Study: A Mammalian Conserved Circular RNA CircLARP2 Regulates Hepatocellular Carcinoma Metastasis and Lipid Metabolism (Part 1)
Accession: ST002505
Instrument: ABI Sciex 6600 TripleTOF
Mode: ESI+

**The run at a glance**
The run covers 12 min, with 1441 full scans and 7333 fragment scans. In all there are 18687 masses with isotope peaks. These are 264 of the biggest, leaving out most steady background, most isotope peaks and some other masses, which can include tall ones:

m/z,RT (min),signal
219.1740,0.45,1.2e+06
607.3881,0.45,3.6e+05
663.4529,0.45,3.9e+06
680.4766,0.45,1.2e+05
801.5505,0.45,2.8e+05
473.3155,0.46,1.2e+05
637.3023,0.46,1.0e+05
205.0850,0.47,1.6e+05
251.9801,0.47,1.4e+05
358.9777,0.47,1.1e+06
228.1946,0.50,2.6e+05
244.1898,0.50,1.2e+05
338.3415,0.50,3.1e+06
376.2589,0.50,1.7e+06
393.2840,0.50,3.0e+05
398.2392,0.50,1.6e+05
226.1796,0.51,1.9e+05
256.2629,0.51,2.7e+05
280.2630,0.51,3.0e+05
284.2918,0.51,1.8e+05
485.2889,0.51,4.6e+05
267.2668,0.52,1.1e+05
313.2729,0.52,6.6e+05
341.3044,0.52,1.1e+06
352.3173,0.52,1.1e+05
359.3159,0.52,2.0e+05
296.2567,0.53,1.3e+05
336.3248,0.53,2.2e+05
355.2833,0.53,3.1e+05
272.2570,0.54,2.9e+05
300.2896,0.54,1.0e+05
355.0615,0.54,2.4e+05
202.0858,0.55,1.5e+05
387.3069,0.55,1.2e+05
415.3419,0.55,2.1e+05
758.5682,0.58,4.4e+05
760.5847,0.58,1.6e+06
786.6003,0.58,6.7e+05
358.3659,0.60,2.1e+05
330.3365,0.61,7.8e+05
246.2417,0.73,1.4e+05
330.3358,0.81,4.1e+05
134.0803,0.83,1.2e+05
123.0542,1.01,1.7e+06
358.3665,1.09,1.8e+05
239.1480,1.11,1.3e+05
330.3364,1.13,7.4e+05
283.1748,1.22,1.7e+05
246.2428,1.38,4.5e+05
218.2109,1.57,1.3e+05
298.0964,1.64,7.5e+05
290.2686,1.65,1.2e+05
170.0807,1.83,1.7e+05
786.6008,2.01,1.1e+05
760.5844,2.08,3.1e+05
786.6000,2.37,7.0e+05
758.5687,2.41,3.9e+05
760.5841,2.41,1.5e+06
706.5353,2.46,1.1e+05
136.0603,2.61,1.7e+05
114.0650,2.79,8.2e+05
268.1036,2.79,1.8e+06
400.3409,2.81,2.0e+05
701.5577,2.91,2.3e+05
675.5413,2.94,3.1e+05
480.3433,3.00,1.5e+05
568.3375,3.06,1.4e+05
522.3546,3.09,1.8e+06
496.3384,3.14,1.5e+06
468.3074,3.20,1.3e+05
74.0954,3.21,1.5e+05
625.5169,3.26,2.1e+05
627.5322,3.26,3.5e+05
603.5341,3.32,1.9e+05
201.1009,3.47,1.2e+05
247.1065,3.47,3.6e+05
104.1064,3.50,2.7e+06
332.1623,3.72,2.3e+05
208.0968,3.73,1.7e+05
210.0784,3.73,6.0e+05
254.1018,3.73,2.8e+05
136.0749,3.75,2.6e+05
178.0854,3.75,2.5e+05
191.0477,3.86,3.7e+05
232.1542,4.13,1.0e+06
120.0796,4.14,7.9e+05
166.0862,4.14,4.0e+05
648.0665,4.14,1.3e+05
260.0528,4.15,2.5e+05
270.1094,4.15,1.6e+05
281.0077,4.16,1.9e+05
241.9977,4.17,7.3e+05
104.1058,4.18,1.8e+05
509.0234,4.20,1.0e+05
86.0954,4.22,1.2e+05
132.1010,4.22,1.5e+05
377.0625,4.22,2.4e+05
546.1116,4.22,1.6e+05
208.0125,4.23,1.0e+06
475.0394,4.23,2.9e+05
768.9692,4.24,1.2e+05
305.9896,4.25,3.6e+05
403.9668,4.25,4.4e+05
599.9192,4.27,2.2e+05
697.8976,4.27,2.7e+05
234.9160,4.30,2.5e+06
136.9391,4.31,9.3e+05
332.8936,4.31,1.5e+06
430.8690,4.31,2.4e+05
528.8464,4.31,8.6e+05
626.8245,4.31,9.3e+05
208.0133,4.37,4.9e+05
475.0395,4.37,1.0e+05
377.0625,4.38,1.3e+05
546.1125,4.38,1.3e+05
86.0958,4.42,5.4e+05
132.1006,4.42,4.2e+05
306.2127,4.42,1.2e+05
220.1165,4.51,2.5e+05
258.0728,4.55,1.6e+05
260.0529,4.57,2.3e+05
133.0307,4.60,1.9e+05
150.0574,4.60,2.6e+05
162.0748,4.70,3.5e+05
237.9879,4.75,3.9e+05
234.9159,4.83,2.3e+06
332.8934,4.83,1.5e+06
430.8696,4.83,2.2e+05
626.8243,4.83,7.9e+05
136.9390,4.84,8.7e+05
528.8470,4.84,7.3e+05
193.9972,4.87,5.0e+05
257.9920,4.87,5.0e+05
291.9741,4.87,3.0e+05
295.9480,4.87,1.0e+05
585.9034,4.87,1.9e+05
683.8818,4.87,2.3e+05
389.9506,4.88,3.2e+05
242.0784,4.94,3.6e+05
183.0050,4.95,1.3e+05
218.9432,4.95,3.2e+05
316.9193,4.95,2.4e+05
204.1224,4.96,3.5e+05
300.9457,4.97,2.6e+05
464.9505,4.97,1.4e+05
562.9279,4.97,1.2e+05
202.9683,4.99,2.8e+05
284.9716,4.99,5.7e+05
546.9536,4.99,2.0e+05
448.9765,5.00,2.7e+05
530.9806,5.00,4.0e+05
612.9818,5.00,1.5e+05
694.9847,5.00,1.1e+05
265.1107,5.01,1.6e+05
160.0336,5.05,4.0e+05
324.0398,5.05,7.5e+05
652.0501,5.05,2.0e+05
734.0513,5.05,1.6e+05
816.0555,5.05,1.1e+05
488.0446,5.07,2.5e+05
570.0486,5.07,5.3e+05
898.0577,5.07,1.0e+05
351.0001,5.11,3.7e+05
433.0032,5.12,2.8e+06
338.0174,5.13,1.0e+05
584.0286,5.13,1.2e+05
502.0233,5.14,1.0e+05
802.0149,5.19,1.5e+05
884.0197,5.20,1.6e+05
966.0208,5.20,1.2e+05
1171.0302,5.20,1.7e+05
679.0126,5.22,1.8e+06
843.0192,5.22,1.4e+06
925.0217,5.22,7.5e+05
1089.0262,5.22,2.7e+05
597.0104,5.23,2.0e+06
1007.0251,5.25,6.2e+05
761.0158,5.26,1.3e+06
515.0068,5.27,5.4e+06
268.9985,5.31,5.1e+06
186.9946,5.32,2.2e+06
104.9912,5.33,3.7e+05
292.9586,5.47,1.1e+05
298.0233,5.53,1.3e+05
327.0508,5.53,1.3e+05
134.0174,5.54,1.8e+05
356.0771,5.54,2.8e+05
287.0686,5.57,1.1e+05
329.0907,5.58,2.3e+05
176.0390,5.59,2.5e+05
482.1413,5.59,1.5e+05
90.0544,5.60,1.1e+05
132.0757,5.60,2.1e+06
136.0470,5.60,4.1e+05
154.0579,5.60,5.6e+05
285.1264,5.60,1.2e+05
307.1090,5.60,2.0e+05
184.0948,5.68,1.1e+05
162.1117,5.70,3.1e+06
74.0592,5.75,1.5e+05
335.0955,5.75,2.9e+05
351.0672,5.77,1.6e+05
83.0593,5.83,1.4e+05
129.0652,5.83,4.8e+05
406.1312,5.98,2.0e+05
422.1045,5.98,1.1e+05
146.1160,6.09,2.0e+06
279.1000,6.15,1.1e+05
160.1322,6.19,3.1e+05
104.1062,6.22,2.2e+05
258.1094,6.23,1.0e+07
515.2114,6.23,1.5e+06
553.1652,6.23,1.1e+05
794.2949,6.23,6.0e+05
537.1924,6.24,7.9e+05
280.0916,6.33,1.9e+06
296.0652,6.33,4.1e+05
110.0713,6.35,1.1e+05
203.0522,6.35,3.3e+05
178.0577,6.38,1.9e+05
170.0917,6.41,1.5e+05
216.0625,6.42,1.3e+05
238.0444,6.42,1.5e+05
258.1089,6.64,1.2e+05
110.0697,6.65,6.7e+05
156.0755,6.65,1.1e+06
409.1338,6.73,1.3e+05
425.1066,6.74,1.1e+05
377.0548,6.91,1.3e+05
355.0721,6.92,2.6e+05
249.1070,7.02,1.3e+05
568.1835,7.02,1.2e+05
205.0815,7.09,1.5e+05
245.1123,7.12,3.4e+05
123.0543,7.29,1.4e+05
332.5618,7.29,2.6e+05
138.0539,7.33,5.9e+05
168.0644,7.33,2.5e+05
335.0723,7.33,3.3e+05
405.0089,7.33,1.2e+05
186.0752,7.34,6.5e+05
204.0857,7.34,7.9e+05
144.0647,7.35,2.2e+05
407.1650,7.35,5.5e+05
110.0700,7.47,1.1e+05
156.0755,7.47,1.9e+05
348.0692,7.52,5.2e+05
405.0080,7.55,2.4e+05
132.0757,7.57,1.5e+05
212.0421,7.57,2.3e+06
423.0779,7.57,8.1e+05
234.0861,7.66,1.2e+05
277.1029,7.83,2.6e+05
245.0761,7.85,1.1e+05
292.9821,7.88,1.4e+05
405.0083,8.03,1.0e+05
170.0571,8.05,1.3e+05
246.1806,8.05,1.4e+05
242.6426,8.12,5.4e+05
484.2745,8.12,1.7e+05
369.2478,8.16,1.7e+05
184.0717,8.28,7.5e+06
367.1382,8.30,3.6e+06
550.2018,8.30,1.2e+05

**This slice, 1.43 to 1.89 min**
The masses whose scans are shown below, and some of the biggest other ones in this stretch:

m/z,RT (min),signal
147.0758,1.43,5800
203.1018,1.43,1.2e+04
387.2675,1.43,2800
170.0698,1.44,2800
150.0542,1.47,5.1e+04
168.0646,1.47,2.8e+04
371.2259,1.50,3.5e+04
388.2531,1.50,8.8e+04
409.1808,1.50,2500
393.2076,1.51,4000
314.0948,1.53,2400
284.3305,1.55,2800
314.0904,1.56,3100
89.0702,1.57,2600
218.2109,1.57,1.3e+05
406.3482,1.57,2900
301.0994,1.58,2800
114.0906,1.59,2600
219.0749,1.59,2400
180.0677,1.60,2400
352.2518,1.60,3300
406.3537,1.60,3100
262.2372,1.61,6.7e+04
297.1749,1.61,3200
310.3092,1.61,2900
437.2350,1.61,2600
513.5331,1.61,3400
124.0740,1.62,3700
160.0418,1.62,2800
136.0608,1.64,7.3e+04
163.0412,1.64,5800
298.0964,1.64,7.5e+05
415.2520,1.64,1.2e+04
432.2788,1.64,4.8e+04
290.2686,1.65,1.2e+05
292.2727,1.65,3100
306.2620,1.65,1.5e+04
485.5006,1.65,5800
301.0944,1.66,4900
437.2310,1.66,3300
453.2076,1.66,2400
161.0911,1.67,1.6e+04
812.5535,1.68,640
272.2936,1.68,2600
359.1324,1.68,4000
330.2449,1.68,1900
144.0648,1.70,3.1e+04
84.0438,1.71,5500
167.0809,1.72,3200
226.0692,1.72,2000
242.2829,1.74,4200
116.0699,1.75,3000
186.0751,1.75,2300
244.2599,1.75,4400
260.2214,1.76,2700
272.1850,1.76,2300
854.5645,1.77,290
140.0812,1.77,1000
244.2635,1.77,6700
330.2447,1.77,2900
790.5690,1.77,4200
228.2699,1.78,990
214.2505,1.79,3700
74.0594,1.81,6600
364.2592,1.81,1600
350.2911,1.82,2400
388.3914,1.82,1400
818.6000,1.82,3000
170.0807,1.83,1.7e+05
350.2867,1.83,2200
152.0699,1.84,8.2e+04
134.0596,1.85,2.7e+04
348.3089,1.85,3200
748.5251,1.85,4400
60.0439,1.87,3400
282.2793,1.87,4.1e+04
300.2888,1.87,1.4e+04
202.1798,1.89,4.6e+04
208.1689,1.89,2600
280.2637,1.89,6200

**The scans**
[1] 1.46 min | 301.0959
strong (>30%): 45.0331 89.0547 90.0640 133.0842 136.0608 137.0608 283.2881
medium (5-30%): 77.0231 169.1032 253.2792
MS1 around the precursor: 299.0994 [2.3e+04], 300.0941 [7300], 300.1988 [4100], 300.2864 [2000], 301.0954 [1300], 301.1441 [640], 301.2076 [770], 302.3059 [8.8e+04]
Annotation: Low-mass fragments fit 77.0231 C2H5O3+, 45.0331 C2H5O+. Formula: undetermined. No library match. The spectrum may be mixed.

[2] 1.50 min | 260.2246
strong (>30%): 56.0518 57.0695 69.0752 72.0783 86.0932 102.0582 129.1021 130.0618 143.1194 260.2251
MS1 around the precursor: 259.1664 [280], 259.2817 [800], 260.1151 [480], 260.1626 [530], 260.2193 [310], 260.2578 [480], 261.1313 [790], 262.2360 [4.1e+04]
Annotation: Low-mass fragments fit 57.0695 C4H9+. Formula: undetermined. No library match.

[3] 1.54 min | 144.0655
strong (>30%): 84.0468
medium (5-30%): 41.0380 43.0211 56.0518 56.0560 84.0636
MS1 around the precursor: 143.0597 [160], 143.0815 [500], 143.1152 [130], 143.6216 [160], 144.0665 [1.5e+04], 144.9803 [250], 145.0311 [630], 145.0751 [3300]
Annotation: Ion formula C6H10NO3+; adduct and structure open. This ion alone may not settle the call. Much of the strong signal is not assigned to this ion.

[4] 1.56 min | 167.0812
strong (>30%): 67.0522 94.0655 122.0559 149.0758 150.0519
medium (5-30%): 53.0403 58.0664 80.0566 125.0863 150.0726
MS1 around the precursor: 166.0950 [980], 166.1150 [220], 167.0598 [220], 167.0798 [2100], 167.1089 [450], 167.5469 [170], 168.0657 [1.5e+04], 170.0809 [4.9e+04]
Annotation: Ion formula C8H11N2O2+; adduct and structure open. Much of the strong signal is not assigned to this ion.

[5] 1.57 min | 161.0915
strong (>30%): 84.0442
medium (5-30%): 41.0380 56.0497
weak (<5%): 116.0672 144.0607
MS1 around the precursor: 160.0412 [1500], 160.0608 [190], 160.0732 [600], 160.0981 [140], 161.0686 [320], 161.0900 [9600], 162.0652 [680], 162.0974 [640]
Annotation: Ion C6H13N2O3+, likely [M+H]+ of C6H12N2O3; structure open.
Ranked candidates for C6H12N2O3 [M+H]+:
- Methyl 2,5-diamino-5-oxopentanoate, COC(=O)C(N)CCC(N)=O 12%
- other 88%
Peak assignments:
- 41.0380: C3H5+
- 56.0497: C3H6N+
- 84.0442: C4H6NO+

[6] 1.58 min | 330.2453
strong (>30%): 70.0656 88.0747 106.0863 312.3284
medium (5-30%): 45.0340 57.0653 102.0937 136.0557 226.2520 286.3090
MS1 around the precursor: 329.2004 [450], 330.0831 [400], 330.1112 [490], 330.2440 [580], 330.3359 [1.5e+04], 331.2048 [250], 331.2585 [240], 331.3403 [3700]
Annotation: Low-mass fragments fit 106.0863 C4H12NO2+, 88.0747 C4H10NO+, 70.0656 C4H8N+, 45.0340 C2H5O+. Possible markers: 70.0656 (proline immonium). Formula: undetermined. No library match. The spectrum may be mixed.

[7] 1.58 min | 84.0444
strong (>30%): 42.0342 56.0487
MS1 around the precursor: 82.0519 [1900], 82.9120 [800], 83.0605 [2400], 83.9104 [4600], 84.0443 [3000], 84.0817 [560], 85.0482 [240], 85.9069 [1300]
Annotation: Tentative composition C4H6NO+. The spectrum may be mixed.
Peak assignments:
- 42.0342: C2H4N+
- 56.0487: C3H6N+

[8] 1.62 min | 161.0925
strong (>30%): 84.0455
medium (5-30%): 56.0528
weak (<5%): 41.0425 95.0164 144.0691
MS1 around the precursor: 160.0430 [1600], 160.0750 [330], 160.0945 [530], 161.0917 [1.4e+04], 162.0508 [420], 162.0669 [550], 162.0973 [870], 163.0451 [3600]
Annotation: Ion C6H13N2O3+, likely [M+H]+ of C6H12N2O3; structure open.
Ranked candidates for C6H12N2O3 [M+H]+:
- Methyl 2,5-diamino-5-oxopentanoate, COC(=O)C(N)CCC(N)=O 12%
- other 88%
Peak assignments:
- 84.0455: C4H6NO+

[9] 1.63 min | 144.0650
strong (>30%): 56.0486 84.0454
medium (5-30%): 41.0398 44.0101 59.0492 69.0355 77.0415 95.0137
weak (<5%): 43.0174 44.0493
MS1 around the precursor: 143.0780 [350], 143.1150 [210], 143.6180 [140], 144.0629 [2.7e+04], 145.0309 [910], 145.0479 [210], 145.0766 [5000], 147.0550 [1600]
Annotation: Ion C6H10NO3+, likely [M+H]+ of C6H9NO3; structure open. This scan alone may not settle the call.
Ranked candidates for C6H9NO3 [M+H]+:
- Methyl L-pyroglutamate, COC(=O)C1CCC(O)=N1 31%
- other 69%
Peak assignments:
- 41.0398: C3H5+
- 56.0486: C3H6N+
- 59.0492: C3H7O+
- 84.0454: C4H6NO+
- 95.0137: C5H3O2+

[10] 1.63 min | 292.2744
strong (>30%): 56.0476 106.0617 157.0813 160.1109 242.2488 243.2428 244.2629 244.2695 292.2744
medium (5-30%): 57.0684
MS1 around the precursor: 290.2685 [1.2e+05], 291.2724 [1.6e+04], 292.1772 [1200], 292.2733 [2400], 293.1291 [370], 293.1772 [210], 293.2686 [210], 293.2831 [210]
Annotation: Low-mass fragments fit 57.0684 C4H9+. Formula: undetermined. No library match.

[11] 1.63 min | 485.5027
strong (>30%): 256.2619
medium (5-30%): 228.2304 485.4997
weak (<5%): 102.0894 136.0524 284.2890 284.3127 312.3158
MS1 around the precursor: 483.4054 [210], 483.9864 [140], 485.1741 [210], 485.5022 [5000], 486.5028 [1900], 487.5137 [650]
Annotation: Candidate ion formulas, none certain: C30H65N2O2+, score 0.72. The first would be C30H64N2O2 as [M+H]+. Under C30H65N2O2+: assigned product ions: 256.2619 C16H34NO+, 228.2304 C14H30NO+. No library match.

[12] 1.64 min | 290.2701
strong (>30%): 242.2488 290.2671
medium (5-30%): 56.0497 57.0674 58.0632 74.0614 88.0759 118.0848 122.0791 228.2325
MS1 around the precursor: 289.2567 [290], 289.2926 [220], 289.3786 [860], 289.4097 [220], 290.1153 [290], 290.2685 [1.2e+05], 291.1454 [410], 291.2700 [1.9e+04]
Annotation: Ion C16H36NO3+, likely [M+H]+ of C16H35NO3; structure open. Class: Organonitrogen compounds. This scan alone may not settle the call.
Ranked candidates for C16H35NO3 [M+H]+:
- N,N-bis(2-hydroxyethyl)dodecan-1-amine oxide, CCCCCCCCCCCC[N+]([O-])(CCO)CCO 44%
- other 56%
Peak assignments:
- 56.0497: C3H6N+
- 74.0614: C3H8NO+
- 88.0759: C4H10NO+
- 118.0848: C5H12NO2+
- 228.2325: C14H30NO+
- 242.2488: C15H32NO+
- 290.2671: C16H36NO3+ precursor

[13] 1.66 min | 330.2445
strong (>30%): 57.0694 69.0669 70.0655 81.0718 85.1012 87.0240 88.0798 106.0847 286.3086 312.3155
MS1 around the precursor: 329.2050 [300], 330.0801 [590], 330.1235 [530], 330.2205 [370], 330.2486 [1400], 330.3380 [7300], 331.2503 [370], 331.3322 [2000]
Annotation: Low-mass fragments fit 106.0847 C4H12NO2+, 85.1012 C6H13+, 70.0655 C4H8N+, 57.0694 C4H9+. Possible markers: 70.0655 (proline immonium). Formula: undetermined. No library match.

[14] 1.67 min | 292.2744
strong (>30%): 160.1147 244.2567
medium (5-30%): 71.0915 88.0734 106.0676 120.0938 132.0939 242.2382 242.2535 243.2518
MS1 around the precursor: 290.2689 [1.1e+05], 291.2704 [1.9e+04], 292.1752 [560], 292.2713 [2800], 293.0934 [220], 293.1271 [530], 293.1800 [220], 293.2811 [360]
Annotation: Formula: undetermined. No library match.

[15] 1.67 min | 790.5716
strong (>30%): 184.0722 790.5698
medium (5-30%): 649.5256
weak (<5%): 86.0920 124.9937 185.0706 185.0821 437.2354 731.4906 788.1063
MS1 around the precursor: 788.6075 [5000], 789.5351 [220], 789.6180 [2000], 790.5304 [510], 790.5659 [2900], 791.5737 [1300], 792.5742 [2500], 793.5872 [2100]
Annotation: Level 3: PC O-38:7 | C46H80NO7P | [M+H]+. Only the total of carbons and double bonds is known.
Peak assignments:
- 184.0722: C5H15NO4P+
- 790.5698: C46H81NO7P+ precursor

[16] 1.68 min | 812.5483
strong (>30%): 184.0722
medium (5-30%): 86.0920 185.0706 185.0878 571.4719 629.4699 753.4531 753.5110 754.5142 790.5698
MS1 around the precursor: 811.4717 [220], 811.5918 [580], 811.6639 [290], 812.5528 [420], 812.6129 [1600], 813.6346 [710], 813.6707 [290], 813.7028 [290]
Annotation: Ion formula C46H80NNaO7P+; adduct and structure open. Class: Glycerophospholipids. This ion alone may not settle the call.

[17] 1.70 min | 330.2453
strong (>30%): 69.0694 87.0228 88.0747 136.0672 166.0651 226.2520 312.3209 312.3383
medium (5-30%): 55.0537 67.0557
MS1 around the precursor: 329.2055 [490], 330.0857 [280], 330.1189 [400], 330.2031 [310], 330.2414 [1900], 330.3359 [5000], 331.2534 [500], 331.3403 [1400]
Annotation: Low-mass fragments fit 88.0747 C4H10NO+, 69.0694 C5H9+, 55.0537 C4H7+. Formula: undetermined. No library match.

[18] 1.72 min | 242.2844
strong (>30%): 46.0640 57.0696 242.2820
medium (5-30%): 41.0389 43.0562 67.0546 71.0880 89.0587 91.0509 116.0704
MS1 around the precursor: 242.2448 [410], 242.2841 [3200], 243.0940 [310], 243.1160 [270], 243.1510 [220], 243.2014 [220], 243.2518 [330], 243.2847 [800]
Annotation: Tentative composition C16H36N+.
Ranked candidates for C16H35N [M+H]+:
- N,N-Dimethyltetradecylamine, CCCCCCCCCCCCCCN(C)C 21%
- Hexadecylamine, CCCCCCCCCCCCCCCCN 4%
- other 75%
Peak assignments:
- 41.0389: C3H5+
- 46.0640: C2H8N+
- 57.0696: C4H9+
- 242.2820: C16H36N+ precursor

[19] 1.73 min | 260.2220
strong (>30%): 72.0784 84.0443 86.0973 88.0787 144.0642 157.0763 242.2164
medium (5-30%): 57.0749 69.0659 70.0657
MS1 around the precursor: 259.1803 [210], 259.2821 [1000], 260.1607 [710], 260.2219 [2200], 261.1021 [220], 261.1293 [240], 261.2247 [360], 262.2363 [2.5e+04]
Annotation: Low-mass fragments fit 86.0973 C5H12N+, 70.0657 C4H8N+. Possible markers: 86.0973 (leucine or isoleucine immonium), 70.0657 (proline immonium). Formula: undetermined. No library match.

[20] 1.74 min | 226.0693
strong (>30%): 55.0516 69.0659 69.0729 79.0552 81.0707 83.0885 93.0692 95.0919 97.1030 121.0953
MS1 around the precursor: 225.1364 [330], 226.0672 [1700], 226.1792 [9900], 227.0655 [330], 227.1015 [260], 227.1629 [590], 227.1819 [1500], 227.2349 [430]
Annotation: Formula: undetermined. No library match. The spectrum may be mixed.

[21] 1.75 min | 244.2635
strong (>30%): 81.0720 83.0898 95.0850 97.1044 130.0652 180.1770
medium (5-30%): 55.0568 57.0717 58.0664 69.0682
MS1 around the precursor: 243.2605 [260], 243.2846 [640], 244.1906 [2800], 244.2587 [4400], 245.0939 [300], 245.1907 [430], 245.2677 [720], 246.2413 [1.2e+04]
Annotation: Low-mass fragments fit 58.0664 C3H8N+. Formula: undetermined. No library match.

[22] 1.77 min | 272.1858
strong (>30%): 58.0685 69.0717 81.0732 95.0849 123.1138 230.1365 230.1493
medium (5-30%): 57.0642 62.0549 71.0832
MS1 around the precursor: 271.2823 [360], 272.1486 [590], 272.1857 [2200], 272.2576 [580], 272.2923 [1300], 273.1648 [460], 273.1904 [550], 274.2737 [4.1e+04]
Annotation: Tentative composition C14H26NO4+. Much of the strong signal is not assigned to this ion. The spectrum may be mixed.

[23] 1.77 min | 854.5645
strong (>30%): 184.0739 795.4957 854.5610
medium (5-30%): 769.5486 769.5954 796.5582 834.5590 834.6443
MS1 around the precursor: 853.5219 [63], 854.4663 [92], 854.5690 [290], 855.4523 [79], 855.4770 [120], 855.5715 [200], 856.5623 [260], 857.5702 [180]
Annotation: Tentative composition C48H82NNaO8P+. Class: Glycerophospholipids. This ion alone may not settle the call.
Peak assignments:
- 795.4957: C45H73NaO8P+
- 854.5610: C48H82NNaO8P+ precursor

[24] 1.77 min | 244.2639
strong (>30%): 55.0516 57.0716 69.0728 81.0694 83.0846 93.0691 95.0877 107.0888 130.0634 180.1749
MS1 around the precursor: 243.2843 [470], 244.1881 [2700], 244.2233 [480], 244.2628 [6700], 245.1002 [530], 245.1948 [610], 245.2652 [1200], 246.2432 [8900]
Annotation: Formula: undetermined. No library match.

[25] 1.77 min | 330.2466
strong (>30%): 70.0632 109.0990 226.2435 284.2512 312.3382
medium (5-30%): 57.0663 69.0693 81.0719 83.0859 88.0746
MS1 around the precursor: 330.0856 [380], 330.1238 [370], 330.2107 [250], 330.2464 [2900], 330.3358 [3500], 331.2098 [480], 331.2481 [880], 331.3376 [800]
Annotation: Low-mass fragments fit 88.0746 C4H10NO+, 83.0859 C6H11+, 69.0693 C5H9+. Formula: undetermined. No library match. The spectrum may be mixed.

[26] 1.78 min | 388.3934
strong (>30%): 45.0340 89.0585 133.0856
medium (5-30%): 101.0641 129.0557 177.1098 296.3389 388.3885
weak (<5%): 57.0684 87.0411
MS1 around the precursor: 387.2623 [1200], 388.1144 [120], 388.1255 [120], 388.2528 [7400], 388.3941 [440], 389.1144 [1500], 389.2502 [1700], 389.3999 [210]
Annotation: Tentative composition C27H50N+. This spectrum alone may not be enough to confirm it. Much of the strong signal is not assigned to this ion. The spectrum may be mixed.

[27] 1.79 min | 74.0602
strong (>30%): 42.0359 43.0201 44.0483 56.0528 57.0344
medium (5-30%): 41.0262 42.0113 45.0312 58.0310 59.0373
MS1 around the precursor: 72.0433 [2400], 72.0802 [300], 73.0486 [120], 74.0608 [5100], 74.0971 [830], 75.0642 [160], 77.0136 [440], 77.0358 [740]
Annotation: Ion C3H8NO+, likely [M+H]+ of C3H7NO; structure open.

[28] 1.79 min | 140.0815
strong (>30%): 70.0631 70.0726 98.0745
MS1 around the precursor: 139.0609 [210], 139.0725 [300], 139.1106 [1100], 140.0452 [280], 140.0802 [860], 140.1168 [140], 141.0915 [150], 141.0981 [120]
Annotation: Tentative composition C6H10N3O+. Much of the strong signal is not assigned to this ion.

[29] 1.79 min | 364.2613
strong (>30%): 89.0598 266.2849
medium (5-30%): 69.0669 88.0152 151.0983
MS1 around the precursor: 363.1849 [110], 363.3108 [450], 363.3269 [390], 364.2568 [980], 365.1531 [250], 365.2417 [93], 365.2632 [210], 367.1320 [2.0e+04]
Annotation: Tentative composition C18H39NO4P+.
Peak assignments:
- 266.2849: C18H36N+

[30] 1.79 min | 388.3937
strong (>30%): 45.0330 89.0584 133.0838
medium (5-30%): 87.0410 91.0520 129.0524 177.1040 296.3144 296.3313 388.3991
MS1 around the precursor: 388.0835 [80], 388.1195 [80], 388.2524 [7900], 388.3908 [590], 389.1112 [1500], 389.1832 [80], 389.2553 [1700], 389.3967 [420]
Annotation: Low-mass fragments fit 89.0584 C4H9O2+, 45.0330 C2H5O+. Possible markers: 89.0584 (polyethylene glycol unit). Formula: undetermined. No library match. The spectrum may be mixed.

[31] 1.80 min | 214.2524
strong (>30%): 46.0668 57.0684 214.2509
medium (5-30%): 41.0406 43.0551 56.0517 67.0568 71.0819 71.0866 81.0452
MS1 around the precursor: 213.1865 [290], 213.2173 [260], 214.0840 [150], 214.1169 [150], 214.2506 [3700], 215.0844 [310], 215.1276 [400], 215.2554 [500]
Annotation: Ion formula C14H32N+; adduct and structure open.

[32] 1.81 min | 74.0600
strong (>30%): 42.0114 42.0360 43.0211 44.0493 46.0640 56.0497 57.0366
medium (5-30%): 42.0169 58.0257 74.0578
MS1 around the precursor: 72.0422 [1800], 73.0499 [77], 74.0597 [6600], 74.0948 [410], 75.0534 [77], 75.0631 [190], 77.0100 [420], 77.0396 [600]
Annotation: Ion C3H8NO+, likely [M+H]+ of C3H7NO; structure open.

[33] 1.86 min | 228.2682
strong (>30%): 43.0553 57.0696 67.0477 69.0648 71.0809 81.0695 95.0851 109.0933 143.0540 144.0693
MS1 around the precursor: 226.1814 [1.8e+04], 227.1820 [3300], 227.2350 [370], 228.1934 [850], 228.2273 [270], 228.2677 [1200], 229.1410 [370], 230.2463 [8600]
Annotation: Tentative composition C15H34N+. The spectrum may be mixed.

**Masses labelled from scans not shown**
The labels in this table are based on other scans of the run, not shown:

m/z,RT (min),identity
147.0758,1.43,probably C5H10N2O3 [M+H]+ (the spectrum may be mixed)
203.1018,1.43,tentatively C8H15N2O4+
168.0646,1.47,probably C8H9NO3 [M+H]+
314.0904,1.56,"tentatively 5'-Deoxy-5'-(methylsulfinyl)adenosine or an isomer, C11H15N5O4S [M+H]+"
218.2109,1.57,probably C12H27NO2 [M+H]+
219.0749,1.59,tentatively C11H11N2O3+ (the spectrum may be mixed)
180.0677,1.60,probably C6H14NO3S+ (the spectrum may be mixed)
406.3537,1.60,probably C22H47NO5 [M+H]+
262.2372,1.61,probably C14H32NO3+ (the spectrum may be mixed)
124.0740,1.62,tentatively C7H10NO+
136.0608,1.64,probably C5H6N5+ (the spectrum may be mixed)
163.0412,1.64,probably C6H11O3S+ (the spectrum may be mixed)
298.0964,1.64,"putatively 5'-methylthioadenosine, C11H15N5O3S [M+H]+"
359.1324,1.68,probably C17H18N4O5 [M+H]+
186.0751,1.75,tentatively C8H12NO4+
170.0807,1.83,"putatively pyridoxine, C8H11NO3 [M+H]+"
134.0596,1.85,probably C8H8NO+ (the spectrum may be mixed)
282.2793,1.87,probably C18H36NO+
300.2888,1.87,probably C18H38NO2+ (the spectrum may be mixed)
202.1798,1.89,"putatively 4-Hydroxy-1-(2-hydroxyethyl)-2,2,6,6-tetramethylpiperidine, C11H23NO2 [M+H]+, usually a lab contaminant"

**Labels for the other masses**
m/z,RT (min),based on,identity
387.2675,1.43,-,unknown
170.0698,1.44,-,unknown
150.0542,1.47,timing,probably [M+H-H2O]+ of the molecule that gives 168.0646 (C8H9NO3)
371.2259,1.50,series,"probably a PEG-type polymer or detergent, in a series 44.026 Da apart in neutral mass"
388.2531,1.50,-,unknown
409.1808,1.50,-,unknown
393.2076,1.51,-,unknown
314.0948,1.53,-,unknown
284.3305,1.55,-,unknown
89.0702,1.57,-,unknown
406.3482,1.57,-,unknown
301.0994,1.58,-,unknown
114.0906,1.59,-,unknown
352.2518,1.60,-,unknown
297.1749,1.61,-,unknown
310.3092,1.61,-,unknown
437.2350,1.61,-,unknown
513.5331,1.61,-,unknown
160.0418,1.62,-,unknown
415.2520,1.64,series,"probably a PEG-type polymer or detergent, in a series 44.026 Da apart in neutral mass"
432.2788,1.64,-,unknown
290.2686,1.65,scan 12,probably C16H35NO3 [M+H]+
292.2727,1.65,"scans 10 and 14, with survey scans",probably an isotope peak of 290.2686
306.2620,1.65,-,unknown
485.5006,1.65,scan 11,unknown
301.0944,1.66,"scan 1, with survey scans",probably an isotope peak of 298.0964
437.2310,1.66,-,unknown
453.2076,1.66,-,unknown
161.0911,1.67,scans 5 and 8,probably C6H12N2O3 [M+H]+
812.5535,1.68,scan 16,probably C46H80NNaO7P+
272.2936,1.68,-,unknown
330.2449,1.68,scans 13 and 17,unknown
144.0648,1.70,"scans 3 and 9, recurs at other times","probably C6H9NO3 [M+H]+ (perhaps background, or a peak's tail)"
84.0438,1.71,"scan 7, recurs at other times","tentatively C4H6NO+ (the spectrum may be mixed) (perhaps background, or a peak's tail)"
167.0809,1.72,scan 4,probably C8H11N2O2+ (the spectrum may be mixed)
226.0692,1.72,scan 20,unknown
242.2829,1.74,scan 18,tentatively C16H36N+
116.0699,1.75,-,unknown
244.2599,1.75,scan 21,unknown
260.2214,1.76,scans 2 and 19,unknown
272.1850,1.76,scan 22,tentatively C14H26NO4+ (the spectrum may be mixed)
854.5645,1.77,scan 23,tentatively C48H82NNaO8P+
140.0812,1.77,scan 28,tentatively C6H10N3O+ (the spectrum may be mixed)
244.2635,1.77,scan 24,unknown
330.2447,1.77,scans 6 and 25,unknown
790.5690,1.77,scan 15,"PC O-38:7, C46H80NO7P [M+H]+"
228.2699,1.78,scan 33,tentatively C15H34N+ (the spectrum may be mixed)
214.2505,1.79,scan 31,probably C14H32N+
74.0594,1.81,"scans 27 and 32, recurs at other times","probably C3H7NO [M+H]+ (perhaps background, or a peak's tail)"
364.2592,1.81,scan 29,tentatively C18H39NO4P+
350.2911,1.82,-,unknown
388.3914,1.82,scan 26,tentatively C27H50N+ (the spectrum may be mixed)
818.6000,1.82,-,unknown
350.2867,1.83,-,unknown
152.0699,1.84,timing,probably [M+H-H2O]+ of the molecule that gives 170.0807 (putatively pyridoxine)
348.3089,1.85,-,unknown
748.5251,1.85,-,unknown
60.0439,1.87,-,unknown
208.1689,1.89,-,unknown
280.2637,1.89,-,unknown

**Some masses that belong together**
- At 1.47 min, 2 masses probably come from one molecule, C8H9NO3: 168.0646 [M+H]+ and 150.0542 [M+H-H2O]+.
- At 1.83 min, 2 masses probably come from one molecule, putatively pyridoxine (C8H11NO3): 170.0807 [M+H]+ and 152.0699 [M+H-H2O]+.